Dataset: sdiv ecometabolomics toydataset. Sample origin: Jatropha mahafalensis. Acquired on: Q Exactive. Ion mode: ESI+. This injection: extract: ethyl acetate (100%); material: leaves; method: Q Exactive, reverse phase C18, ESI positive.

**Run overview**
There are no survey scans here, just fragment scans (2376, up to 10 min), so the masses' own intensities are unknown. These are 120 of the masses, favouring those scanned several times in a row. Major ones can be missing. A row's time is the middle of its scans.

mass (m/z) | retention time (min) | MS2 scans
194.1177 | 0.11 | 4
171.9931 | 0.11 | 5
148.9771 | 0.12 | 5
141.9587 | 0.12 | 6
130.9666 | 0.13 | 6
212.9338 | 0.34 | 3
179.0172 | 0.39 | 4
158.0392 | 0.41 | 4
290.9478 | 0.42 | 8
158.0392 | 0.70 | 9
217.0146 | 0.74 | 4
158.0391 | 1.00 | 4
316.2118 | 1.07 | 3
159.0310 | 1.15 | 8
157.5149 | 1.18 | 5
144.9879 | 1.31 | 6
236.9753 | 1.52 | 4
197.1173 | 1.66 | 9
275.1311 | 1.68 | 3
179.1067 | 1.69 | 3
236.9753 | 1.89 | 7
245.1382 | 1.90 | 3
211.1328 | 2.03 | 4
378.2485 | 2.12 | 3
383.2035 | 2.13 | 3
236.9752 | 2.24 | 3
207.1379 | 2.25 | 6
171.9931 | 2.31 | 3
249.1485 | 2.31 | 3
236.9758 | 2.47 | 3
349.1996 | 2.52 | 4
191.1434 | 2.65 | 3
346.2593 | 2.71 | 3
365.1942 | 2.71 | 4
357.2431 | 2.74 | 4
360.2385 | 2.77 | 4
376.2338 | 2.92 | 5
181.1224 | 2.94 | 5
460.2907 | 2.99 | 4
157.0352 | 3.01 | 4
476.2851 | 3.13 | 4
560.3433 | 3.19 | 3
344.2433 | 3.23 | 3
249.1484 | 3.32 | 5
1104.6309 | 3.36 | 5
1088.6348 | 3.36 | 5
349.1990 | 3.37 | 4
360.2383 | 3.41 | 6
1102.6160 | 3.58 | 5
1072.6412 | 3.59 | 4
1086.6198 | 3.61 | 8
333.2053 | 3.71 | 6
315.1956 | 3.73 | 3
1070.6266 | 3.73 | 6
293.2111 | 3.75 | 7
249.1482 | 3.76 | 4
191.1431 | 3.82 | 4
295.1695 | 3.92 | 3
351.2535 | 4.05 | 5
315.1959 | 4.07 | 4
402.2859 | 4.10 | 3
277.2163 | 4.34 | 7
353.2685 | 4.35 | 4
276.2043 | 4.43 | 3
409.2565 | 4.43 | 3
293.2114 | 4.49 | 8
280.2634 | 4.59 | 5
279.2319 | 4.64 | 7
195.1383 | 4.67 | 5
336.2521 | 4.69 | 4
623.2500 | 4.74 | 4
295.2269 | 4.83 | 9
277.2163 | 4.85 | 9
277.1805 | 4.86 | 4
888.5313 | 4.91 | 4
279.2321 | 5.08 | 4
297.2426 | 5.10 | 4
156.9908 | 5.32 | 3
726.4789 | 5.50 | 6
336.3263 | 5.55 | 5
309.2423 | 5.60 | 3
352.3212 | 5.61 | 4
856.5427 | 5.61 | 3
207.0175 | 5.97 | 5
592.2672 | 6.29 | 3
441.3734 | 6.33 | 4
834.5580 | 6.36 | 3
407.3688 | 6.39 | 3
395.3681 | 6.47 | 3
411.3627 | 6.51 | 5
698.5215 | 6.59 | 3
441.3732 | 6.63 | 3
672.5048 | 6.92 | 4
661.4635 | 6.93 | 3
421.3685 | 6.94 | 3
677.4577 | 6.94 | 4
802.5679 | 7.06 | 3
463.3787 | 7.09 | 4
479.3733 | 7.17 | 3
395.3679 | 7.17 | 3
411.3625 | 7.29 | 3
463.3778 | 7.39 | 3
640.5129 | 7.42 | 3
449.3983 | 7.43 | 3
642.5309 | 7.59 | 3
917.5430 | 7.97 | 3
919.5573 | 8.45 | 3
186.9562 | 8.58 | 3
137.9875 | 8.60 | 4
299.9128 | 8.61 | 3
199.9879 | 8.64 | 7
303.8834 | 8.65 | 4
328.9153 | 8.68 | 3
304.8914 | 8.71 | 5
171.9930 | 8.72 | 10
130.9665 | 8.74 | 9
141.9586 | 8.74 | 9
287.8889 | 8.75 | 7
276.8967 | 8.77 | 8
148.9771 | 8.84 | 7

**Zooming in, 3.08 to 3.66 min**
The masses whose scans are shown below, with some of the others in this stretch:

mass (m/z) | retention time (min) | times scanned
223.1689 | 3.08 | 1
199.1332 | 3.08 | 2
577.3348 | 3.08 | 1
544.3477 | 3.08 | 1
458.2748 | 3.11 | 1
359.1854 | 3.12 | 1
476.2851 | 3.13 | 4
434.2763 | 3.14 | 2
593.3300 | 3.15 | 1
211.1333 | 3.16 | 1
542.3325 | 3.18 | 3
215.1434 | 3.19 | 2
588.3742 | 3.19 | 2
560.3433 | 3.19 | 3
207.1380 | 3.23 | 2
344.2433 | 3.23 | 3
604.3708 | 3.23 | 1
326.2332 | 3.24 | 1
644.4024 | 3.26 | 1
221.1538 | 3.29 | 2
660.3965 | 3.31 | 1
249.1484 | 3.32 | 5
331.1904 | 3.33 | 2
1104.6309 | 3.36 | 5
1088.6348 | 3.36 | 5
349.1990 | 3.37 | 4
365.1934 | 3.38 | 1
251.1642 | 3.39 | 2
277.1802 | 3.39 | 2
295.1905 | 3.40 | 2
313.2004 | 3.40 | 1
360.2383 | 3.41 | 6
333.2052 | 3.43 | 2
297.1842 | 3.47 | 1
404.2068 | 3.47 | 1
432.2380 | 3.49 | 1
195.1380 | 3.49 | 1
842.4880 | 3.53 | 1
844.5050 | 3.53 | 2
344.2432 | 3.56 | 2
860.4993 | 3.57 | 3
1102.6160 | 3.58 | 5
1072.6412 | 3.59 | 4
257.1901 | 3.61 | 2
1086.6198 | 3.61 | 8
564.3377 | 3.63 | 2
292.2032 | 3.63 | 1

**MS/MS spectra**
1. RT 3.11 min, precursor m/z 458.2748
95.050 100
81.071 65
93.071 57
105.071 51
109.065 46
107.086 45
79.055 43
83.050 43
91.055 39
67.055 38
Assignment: Tentative composition C23H40NO8+.
Peak formulas, by exact mass: 67.055 C5H7+; 79.055 C6H7+; 81.071 C6H9+; 83.050 C5H7O+; 91.055 C7H7+; 93.071 C7H9+; 95.050 C6H7O+; 105.071 C8H9+; 107.086 C8H11+; 109.065 C7H9O+

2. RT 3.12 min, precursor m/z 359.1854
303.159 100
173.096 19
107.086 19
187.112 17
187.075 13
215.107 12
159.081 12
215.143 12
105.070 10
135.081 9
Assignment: Composition C21H27O5+; not identified further.
Peak formulas, by exact mass: 105.070 C8H9+; 107.086 C8H11+; 135.081 C9H11O+; 159.081 C11H11O+; 173.096 C12H13O+; 187.075 C12H11O2+; 187.112 C13H15O+; 215.107 C14H15O2+; 215.143 C15H19O+; 303.159 C18H23O4+ (loss of C3H4O)

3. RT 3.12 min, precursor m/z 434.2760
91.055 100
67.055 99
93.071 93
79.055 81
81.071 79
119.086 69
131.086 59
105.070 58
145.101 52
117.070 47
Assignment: Tentative composition C21H40NO8+. This ion alone may not settle the call.
Peak formulas, by exact mass: 67.055 C5H7+; 79.055 C6H7+; 81.071 C6H9+; 91.055 C7H7+; 93.071 C7H9+; 105.070 C8H9+; 117.070 C9H9+; 119.086 C9H11+; 131.086 C10H11+; 145.101 C11H13+

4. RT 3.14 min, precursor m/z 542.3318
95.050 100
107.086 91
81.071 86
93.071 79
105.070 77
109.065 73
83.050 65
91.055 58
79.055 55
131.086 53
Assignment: Likely formula C28H44O9 ([M+NH4]+, ion C28H48NO9+).
Peak formulas, by exact mass: 79.055 C6H7+; 81.071 C6H9+; 83.050 C5H7O+; 91.055 C7H7+; 93.071 C7H9+; 95.050 C6H7O+; 105.070 C8H9+; 107.086 C8H11+; 109.065 C7H9O+; 131.086 C10H11+

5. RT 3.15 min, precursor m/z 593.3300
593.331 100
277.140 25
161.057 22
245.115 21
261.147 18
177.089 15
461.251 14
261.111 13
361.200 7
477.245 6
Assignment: Likely formula C30H50O10 ([M+Na]+, ion C30H50NaO10+). This ion alone may not settle the call.
Peak formulas, by exact mass: 161.057 C8H10NaO2+; 177.089 C9H14NaO2+; 245.115 C13H18NaO3+; 261.111 C13H18NaO4+; 261.147 C14H22NaO3+; 361.200 C19H30NaO5+; 461.251 C24H38NaO7+; 477.245 C24H38NaO8+; 593.331 C30H50NaO10+ (precursor)

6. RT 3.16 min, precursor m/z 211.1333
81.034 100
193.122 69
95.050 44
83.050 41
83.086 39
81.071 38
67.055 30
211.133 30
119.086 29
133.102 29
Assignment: Composition C12H19O3+; not identified further.
Peak formulas, by exact mass: 67.055 C5H7+; 81.034 C5H5O+; 81.071 C6H9+; 83.050 C5H7O+; 83.086 C6H11+; 95.050 C6H7O+; 119.086 C9H11+ (loss of C3H8O3); 193.122 C12H17O2+ (loss of H2O); 211.133 C12H19O3+ (precursor)

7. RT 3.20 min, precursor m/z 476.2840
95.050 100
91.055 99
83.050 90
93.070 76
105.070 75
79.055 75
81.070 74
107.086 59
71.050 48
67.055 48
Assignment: Fragments with one fitting formula: 107.086 C8H11+, 105.070 C8H9+, 95.050 C6H7O+, 93.070 C7H9+, 91.055 C7H7+, 83.050 C5H7O+, 81.070 C6H9+, 79.055 C6H7+, 71.050 C4H7O+, 67.055 C5H7+. Formula candidates: C27H42NO4S+, score 0.35; C23H42NO9+, score 0.16.

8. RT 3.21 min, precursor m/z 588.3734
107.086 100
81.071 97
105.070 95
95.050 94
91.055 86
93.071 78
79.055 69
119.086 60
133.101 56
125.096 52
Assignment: Appears at about the same time as scan 5, and the two masses fit one molecule, C30H50O10, as [M+Na]+ there and [M+NH4]+ here. That would make the ion C30H54NO10+.
Peak formulas, by exact mass: 79.055 C6H7+; 81.071 C6H9+; 91.055 C7H7+; 93.071 C7H9+; 95.050 C6H7O+; 105.070 C8H9+; 107.086 C8H11+; 119.086 C9H11+; 125.096 C8H13O+

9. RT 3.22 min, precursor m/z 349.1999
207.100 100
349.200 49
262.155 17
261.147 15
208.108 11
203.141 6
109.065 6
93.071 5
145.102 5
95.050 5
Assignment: Likely formula C18H30O5 ([M+Na]+, ion C18H30NaO5+).
Peak formulas, by exact mass: 93.071 C7H9+; 95.050 C6H7O+; 109.065 C7H9O+; 145.102 C11H13+; 203.141 C12H20NaO+; 207.100 C10H16NaO3+; 261.147 C14H22NaO3+ (loss of C4H8O2); 349.200 C18H30NaO5+ (precursor)

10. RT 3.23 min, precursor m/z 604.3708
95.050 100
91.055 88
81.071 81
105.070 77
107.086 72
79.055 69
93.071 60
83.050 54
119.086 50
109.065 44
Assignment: Tentative composition C30H54NO11+.
Peak formulas, by exact mass: 79.055 C6H7+; 81.071 C6H9+; 83.050 C5H7O+; 91.055 C7H7+; 93.071 C7H9+; 95.050 C6H7O+; 105.070 C8H9+; 107.086 C8H11+; 109.065 C7H9O+; 119.086 C9H11+

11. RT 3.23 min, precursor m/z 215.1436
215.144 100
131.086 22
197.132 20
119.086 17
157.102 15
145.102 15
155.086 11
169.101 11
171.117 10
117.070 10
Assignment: Composition C15H19O+; not identified further.
Peak formulas, by exact mass: 117.070 C9H9+ (loss of C6H10O); 119.086 C9H11+ (loss of C6H8O); 131.086 C10H11+ (loss of C5H8O); 145.102 C11H13+ (loss of C4H6O); 155.086 C12H11+ (loss of C3H8O); 157.102 C12H13+ (loss of C3H6O); 169.101 C13H13+ (loss of C2H6O); 171.117 C13H15+ (loss of C2H4O); 197.132 C15H17+ (loss of H2O); 215.144 C15H19O+ (precursor)

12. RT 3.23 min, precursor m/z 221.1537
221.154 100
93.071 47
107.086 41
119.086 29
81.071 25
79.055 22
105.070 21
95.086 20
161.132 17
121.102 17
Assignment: Composition C14H21O2+; not identified further.
Peak formulas, by exact mass: 79.055 C6H7+; 81.071 C6H9+; 93.071 C7H9+; 95.086 C7H11+; 105.070 C8H9+; 107.086 C8H11+; 119.086 C9H11+; 161.132 C12H17+ (loss of C2H4O2); 221.154 C14H21O2+ (precursor)

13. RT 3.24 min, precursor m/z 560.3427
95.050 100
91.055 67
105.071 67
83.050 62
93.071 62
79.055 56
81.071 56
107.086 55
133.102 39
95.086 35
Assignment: Tentative composition C28H50NO10+.
Peak formulas, by exact mass: 79.055 C6H7+; 81.071 C6H9+; 83.050 C5H7O+; 91.055 C7H7+; 93.071 C7H9+; 95.050 C6H7O+; 95.086 C7H11+; 105.071 C8H9+; 107.086 C8H11+

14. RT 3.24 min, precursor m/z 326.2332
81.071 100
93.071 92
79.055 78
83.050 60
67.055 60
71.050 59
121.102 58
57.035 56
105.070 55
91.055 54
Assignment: Level 3: related to the [M+NH4]+ ion of 14-hydroxy-14-(hydroxymethyl)-5,9-dimethyltetracyclo[11.2.1.0,.0,]hexadecane-5-carboxylic acid, CC1(C(=O)O)CCCC2(C)C3CCC4CC3(CCC12)CC4(O)CO, with -C2H4 (-28.0313 Da). So [M+NH4]+ of C18H28O4. Treat the relationship as a lead only.
Peak formulas, by exact mass: 57.035 C3H5O+; 67.055 C5H7+; 71.050 C4H7O+; 79.055 C6H7+; 81.071 C6H9+; 83.050 C5H7O+; 91.055 C7H7+; 93.071 C7H9+; 105.070 C8H9+

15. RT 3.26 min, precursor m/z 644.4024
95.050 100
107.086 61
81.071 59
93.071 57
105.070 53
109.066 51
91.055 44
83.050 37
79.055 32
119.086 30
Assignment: Fragments with one fitting formula: 119.086 C9H11+, 109.066 C7H9O+, 107.086 C8H11+, 105.070 C8H9+, 95.050 C6H7O+, 93.071 C7H9+, 91.055 C7H7+, 83.050 C5H7O+, 81.071 C6H9+, 79.055 C6H7+. Formula candidates: C33H58NO11+, score 0.24.

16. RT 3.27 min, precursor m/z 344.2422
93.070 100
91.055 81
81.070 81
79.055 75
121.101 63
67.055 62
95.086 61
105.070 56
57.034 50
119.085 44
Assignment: Likely formula C18H30O5 ([M+NH4]+, ion C18H34NO5+).
Peak formulas, by exact mass: 57.034 C3H5O+; 67.055 C5H7+; 79.055 C6H7+; 81.070 C6H9+; 91.055 C7H7+; 93.070 C7H9+; 95.086 C7H11+; 105.070 C8H9+; 119.085 C9H11+

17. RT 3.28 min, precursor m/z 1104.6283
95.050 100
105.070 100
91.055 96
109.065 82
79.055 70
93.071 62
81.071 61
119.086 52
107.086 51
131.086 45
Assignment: Fragments with one fitting formula: 131.086 C10H11+, 119.086 C9H11+, 109.065 C7H9O+, 107.086 C8H11+, 105.070 C8H9+, 95.050 C6H7O+, 93.071 C7H9+, 91.055 C7H7+, 81.071 C6H9+, 79.055 C6H7+.

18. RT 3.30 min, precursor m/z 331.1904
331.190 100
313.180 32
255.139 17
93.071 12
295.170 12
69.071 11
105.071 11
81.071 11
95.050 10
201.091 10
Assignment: Composition C20H27O4+; not identified further.
Peak formulas, by exact mass: 69.071 C5H9+; 81.071 C6H9+; 93.071 C7H9+; 95.050 C6H7O+; 105.071 C8H9+; 201.091 C13H13O2+; 255.139 C17H19O2+ (loss of C3H8O2); 295.170 C20H23O2+ (loss of 2 H2O); 313.180 C20H25O3+ (loss of H2O); 331.190 C20H27O4+ (precursor)

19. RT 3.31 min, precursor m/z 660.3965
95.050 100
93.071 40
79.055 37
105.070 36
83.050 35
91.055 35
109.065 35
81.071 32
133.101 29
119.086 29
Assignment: Fragments with one fitting formula: 119.086 C9H11+, 109.065 C7H9O+, 105.070 C8H9+, 95.050 C6H7O+, 93.071 C7H9+, 91.055 C7H7+, 83.050 C5H7O+, 81.071 C6H9+, 79.055 C6H7+. Formula candidates: C33H58NO12+, score 0.48.

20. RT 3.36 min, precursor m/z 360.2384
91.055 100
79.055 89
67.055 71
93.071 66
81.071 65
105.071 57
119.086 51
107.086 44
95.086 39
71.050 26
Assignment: Likely formula C18H30O6 ([M+NH4]+, ion C18H34NO6+).
Peak formulas, by exact mass: 67.055 C5H7+; 71.050 C4H7O+; 79.055 C6H7+; 81.071 C6H9+; 91.055 C7H7+; 93.071 C7H9+; 95.086 C7H11+; 105.071 C8H9+; 107.086 C8H11+; 119.086 C9H11+

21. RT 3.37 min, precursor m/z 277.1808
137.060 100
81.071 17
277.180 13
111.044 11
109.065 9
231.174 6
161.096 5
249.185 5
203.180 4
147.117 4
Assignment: Composition C17H25O3+; not identified further.
Peak formulas, by exact mass: 81.071 C6H9+; 109.065 C7H9O+; 111.044 C6H7O2+; 137.060 C8H9O2+; 147.117 C11H15+; 161.096 C11H13O+; 203.180 C15H23+ (loss of C2H2O3); 231.174 C16H23O+ (loss of CH2O2); 249.185 C16H25O2+ (loss of CO); 277.180 C17H25O3+ (precursor)

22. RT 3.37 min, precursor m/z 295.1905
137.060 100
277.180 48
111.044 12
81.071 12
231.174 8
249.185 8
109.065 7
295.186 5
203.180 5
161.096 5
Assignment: Likely formula C17H26O4 ([M+H]+, ion C17H27O4+).
Peak formulas, by exact mass: 81.071 C6H9+; 109.065 C7H9O+; 111.044 C6H7O2+; 137.060 C8H9O2+; 161.096 C11H13O+; 203.180 C15H23+ (loss of C2H4O4); 231.174 C16H23O+ (loss of CH2O2 + H2O); 249.185 C16H25O2+ (loss of CH2O2); 277.180 C17H25O3+ (loss of H2O)

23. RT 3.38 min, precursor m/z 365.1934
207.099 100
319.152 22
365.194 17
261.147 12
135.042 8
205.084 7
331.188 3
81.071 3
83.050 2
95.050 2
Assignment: Appears at about the same time as scan 20, and together they fit one molecule, C18H30O6, as [M+NH4]+ there and [M+Na]+ here. That would make the ion C18H30NaO6+.
Peak formulas, by exact mass: 135.042 C6H8NaO2+; 205.084 C10H14NaO3+; 207.099 C10H16NaO3+; 261.147 C14H22NaO3+; 319.152 C16H24NaO5+ (loss of C2H6O); 365.194 C18H30NaO6+ (precursor)

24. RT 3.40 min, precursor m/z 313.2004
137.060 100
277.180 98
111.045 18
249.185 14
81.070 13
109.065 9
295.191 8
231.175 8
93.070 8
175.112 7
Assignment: Composition C17H29O5+; not identified further.
Peak formulas, by exact mass: 81.070 C6H9+; 93.070 C7H9+; 109.065 C7H9O+; 111.045 C6H7O2+; 137.060 C8H9O2+; 231.175 C16H23O+; 249.185 C16H25O2+ (loss of CH2O2 + H2O); 277.180 C17H25O3+ (loss of 2 H2O); 295.191 C17H27O4+ (loss of H2O)

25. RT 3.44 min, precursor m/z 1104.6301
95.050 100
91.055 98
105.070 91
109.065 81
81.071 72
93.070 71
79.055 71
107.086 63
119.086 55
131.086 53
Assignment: Fragments with one fitting formula: 131.086 C10H11+, 119.086 C9H11+, 109.065 C7H9O+, 107.086 C8H11+, 105.070 C8H9+, 95.050 C6H7O+, 93.070 C7H9+, 91.055 C7H7+, 81.071 C6H9+, 79.055 C6H7+.

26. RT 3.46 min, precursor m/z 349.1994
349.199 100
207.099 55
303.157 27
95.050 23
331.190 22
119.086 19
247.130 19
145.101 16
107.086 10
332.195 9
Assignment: Likely formula C18H30O5 ([M+Na]+, ion C18H30NaO5+).
Peak formulas, by exact mass: 95.050 C6H7O+; 107.086 C8H11+; 119.086 C9H11+; 145.101 C11H13+; 247.130 C13H20NaO3+; 303.157 C16H24NaO4+ (loss of C2H6O); 331.190 C18H28NaO4+ (loss of H2O); 349.199 C18H30NaO5+ (precursor)

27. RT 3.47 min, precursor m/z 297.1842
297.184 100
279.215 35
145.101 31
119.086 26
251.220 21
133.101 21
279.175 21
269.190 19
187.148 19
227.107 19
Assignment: Tentative composition C20H25O2+.
Peak formulas, by exact mass: 119.086 C9H11+; 145.101 C11H13+; 187.148 C14H19+; 227.107 C15H15O2+ (loss of C5H10); 269.190 C19H25O+ (loss of CO); 279.175 C20H23O+ (loss of H2O); 297.184 C20H25O2+ (precursor)

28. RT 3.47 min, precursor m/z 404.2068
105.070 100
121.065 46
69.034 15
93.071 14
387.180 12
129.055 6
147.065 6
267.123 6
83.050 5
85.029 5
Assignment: Likely formula C22H26O6 ([M+NH4]+, ion C22H30NO6+).
Ranked candidates for C22H26O6 [M+NH4]+: Cc1ccc(C2OC3COC(c4ccc(C)cc4)OC3C(C(O)CO)O2)cc1 0.47; Cc1ccc(C2OCC(C(O)C(O)C3COC(c4ccc(C)cc4)O3)O2)cc1 0.09; Cc1ccccc1C1OC2COC(c3ccccc3C)OC2C(C(O)CO)O1 0.04; Cc1ccc(C2OCC(C3OC(c4ccc(C)cc4)OC3C(O)CO)O2)cc1 0.03; something else 0.37
Peak formulas, by exact mass: 69.034 C4H5O+; 83.050 C5H7O+; 85.029 C4H5O2+; 93.071 C7H9+; 105.070 C8H9+; 121.065 C8H9O+; 129.055 C6H9O3+; 147.065 C6H11O4+; 267.123 C14H19O5+; 387.180 C22H27O6+ (loss of NH3)

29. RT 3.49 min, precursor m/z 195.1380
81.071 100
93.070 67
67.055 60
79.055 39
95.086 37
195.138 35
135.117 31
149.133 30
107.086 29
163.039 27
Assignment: Composition C12H19O2+; not identified further.
Peak formulas, by exact mass: 67.055 C5H7+; 79.055 C6H7+; 81.071 C6H9+; 93.070 C7H9+; 95.086 C7H11+; 107.086 C8H11+ (loss of C4H8O2); 135.117 C10H15+ (loss of C2H4O2); 149.133 C11H17+ (loss of CH2O2); 195.138 C12H19O2+ (precursor)

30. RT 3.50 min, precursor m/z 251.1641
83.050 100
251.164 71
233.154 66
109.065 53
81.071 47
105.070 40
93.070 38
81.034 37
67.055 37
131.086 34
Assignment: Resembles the [M+H-H2O]+ spectrum of Dihydroartemisinin (CC1CCC2C(C)C(O)OC3OC4(C)CCC1C32OO4, m/z 267.1591); the precursor differs by -O. That gives C15H23O3+. The link is tentative.
Peak formulas, by exact mass: 67.055 C5H7+; 81.071 C6H9+; 93.070 C7H9+; 105.070 C8H9+; 109.065 C7H9O+; 131.086 C10H11+; 233.154 C15H21O2+ (loss of H2O); 251.164 C15H23O3+ (precursor)

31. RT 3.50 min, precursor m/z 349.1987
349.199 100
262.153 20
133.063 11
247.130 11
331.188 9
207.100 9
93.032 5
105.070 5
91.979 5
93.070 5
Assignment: Tentative composition C18H30NaO5+.
Peak formulas, by exact mass: 93.032 C4H6NaO+; 93.070 C7H9+; 105.070 C8H9+; 133.063 C7H10NaO+; 207.100 C10H16NaO3+; 247.130 C13H20NaO3+; 331.188 C18H28NaO4+ (loss of H2O); 349.199 C18H30NaO5+ (precursor)

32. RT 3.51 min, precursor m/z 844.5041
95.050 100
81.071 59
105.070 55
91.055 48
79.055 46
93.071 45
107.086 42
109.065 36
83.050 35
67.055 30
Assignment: Likely formula C43H70O15 ([M+NH4]+, ion C43H74NO15+).
Peak formulas, by exact mass: 67.055 C5H7+; 79.055 C6H7+; 81.071 C6H9+; 83.050 C5H7O+; 91.055 C7H7+; 93.071 C7H9+; 95.050 C6H7O+; 105.070 C8H9+; 107.086 C8H11+; 109.065 C7H9O+

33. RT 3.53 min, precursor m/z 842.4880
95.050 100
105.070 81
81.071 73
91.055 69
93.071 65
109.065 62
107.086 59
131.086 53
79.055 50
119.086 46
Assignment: Fragments with one fitting formula: 131.086 C10H11+, 119.086 C9H11+, 109.065 C7H9O+, 107.086 C8H11+, 105.070 C8H9+, 95.050 C6H7O+, 93.071 C7H9+, 91.055 C7H7+, 81.071 C6H9+, 79.055 C6H7+. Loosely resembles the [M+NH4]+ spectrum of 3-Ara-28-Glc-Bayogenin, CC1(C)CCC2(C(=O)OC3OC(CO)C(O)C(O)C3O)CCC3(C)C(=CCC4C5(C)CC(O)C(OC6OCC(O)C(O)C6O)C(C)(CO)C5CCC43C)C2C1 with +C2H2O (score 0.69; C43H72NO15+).

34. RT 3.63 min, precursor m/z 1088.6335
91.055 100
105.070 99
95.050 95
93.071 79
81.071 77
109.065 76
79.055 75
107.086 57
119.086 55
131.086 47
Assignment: Fragments with one fitting formula: 131.086 C10H11+, 119.086 C9H11+, 109.065 C7H9O+, 107.086 C8H11+, 105.070 C8H9+, 95.050 C6H7O+, 93.071 C7H9+, 91.055 C7H7+, 81.071 C6H9+, 79.055 C6H7+.

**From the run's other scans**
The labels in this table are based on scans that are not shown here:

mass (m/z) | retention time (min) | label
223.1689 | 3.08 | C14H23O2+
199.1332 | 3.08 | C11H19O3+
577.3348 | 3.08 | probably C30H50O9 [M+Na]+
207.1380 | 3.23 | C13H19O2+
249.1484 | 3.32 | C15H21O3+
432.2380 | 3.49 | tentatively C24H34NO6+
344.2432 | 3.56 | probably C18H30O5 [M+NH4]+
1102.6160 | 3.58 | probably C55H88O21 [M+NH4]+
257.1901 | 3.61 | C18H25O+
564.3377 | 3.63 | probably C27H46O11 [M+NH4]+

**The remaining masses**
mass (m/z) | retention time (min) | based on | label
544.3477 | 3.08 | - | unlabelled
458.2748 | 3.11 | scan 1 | tentatively C23H40NO8+
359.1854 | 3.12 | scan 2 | C21H27O5+
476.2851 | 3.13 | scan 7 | unlabelled
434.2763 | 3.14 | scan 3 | tentatively C21H40NO8+
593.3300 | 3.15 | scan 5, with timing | probably [M+Na]+ of the molecule that gives 588.3742 (C30H50O10)
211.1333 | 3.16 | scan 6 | C12H19O3+
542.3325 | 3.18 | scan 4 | probably C28H44O9 [M+NH4]+
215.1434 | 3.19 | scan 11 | C15H19O+
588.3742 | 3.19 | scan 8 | probably C30H50O10 [M+NH4]+
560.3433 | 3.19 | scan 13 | tentatively C28H50NO10+
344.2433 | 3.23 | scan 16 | probably C18H30O5 [M+NH4]+
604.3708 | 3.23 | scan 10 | tentatively C30H54NO11+
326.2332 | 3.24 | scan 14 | probably C18H28O4 [M+NH4]+
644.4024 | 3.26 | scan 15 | unlabelled
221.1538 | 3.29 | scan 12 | C14H21O2+
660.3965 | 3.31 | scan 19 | unlabelled
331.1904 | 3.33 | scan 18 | C20H27O4+
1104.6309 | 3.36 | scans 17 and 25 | unlabelled
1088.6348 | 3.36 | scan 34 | unlabelled
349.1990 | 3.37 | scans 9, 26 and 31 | probably C18H30O5 [M+Na]+
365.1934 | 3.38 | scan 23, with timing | probably [M+Na]+ of the molecule that gives 360.2383 (C18H30O6)
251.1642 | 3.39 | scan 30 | C15H23O3+
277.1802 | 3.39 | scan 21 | C17H25O3+
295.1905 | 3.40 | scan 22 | probably C17H26O4 [M+H]+
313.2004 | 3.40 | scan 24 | C17H29O5+
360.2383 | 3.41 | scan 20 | probably C18H30O6 [M+NH4]+
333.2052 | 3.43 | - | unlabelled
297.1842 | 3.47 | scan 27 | tentatively C20H25O2+
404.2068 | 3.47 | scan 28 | probably C22H26O6 [M+NH4]+
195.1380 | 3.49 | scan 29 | C12H19O2+
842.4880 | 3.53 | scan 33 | unlabelled
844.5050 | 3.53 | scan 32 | probably C43H70O15 [M+NH4]+
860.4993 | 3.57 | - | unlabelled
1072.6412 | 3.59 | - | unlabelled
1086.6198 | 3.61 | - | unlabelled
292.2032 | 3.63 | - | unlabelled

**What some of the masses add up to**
- At 3.19 min, 2 masses probably come from one molecule, C30H50O10: 588.3742 [M+NH4]+ and 593.3300 [M+Na]+.
- At 3.41 min, 2 masses probably come from one molecule, C18H30O6: 360.2383 [M+NH4]+ and 365.1934 [M+Na]+.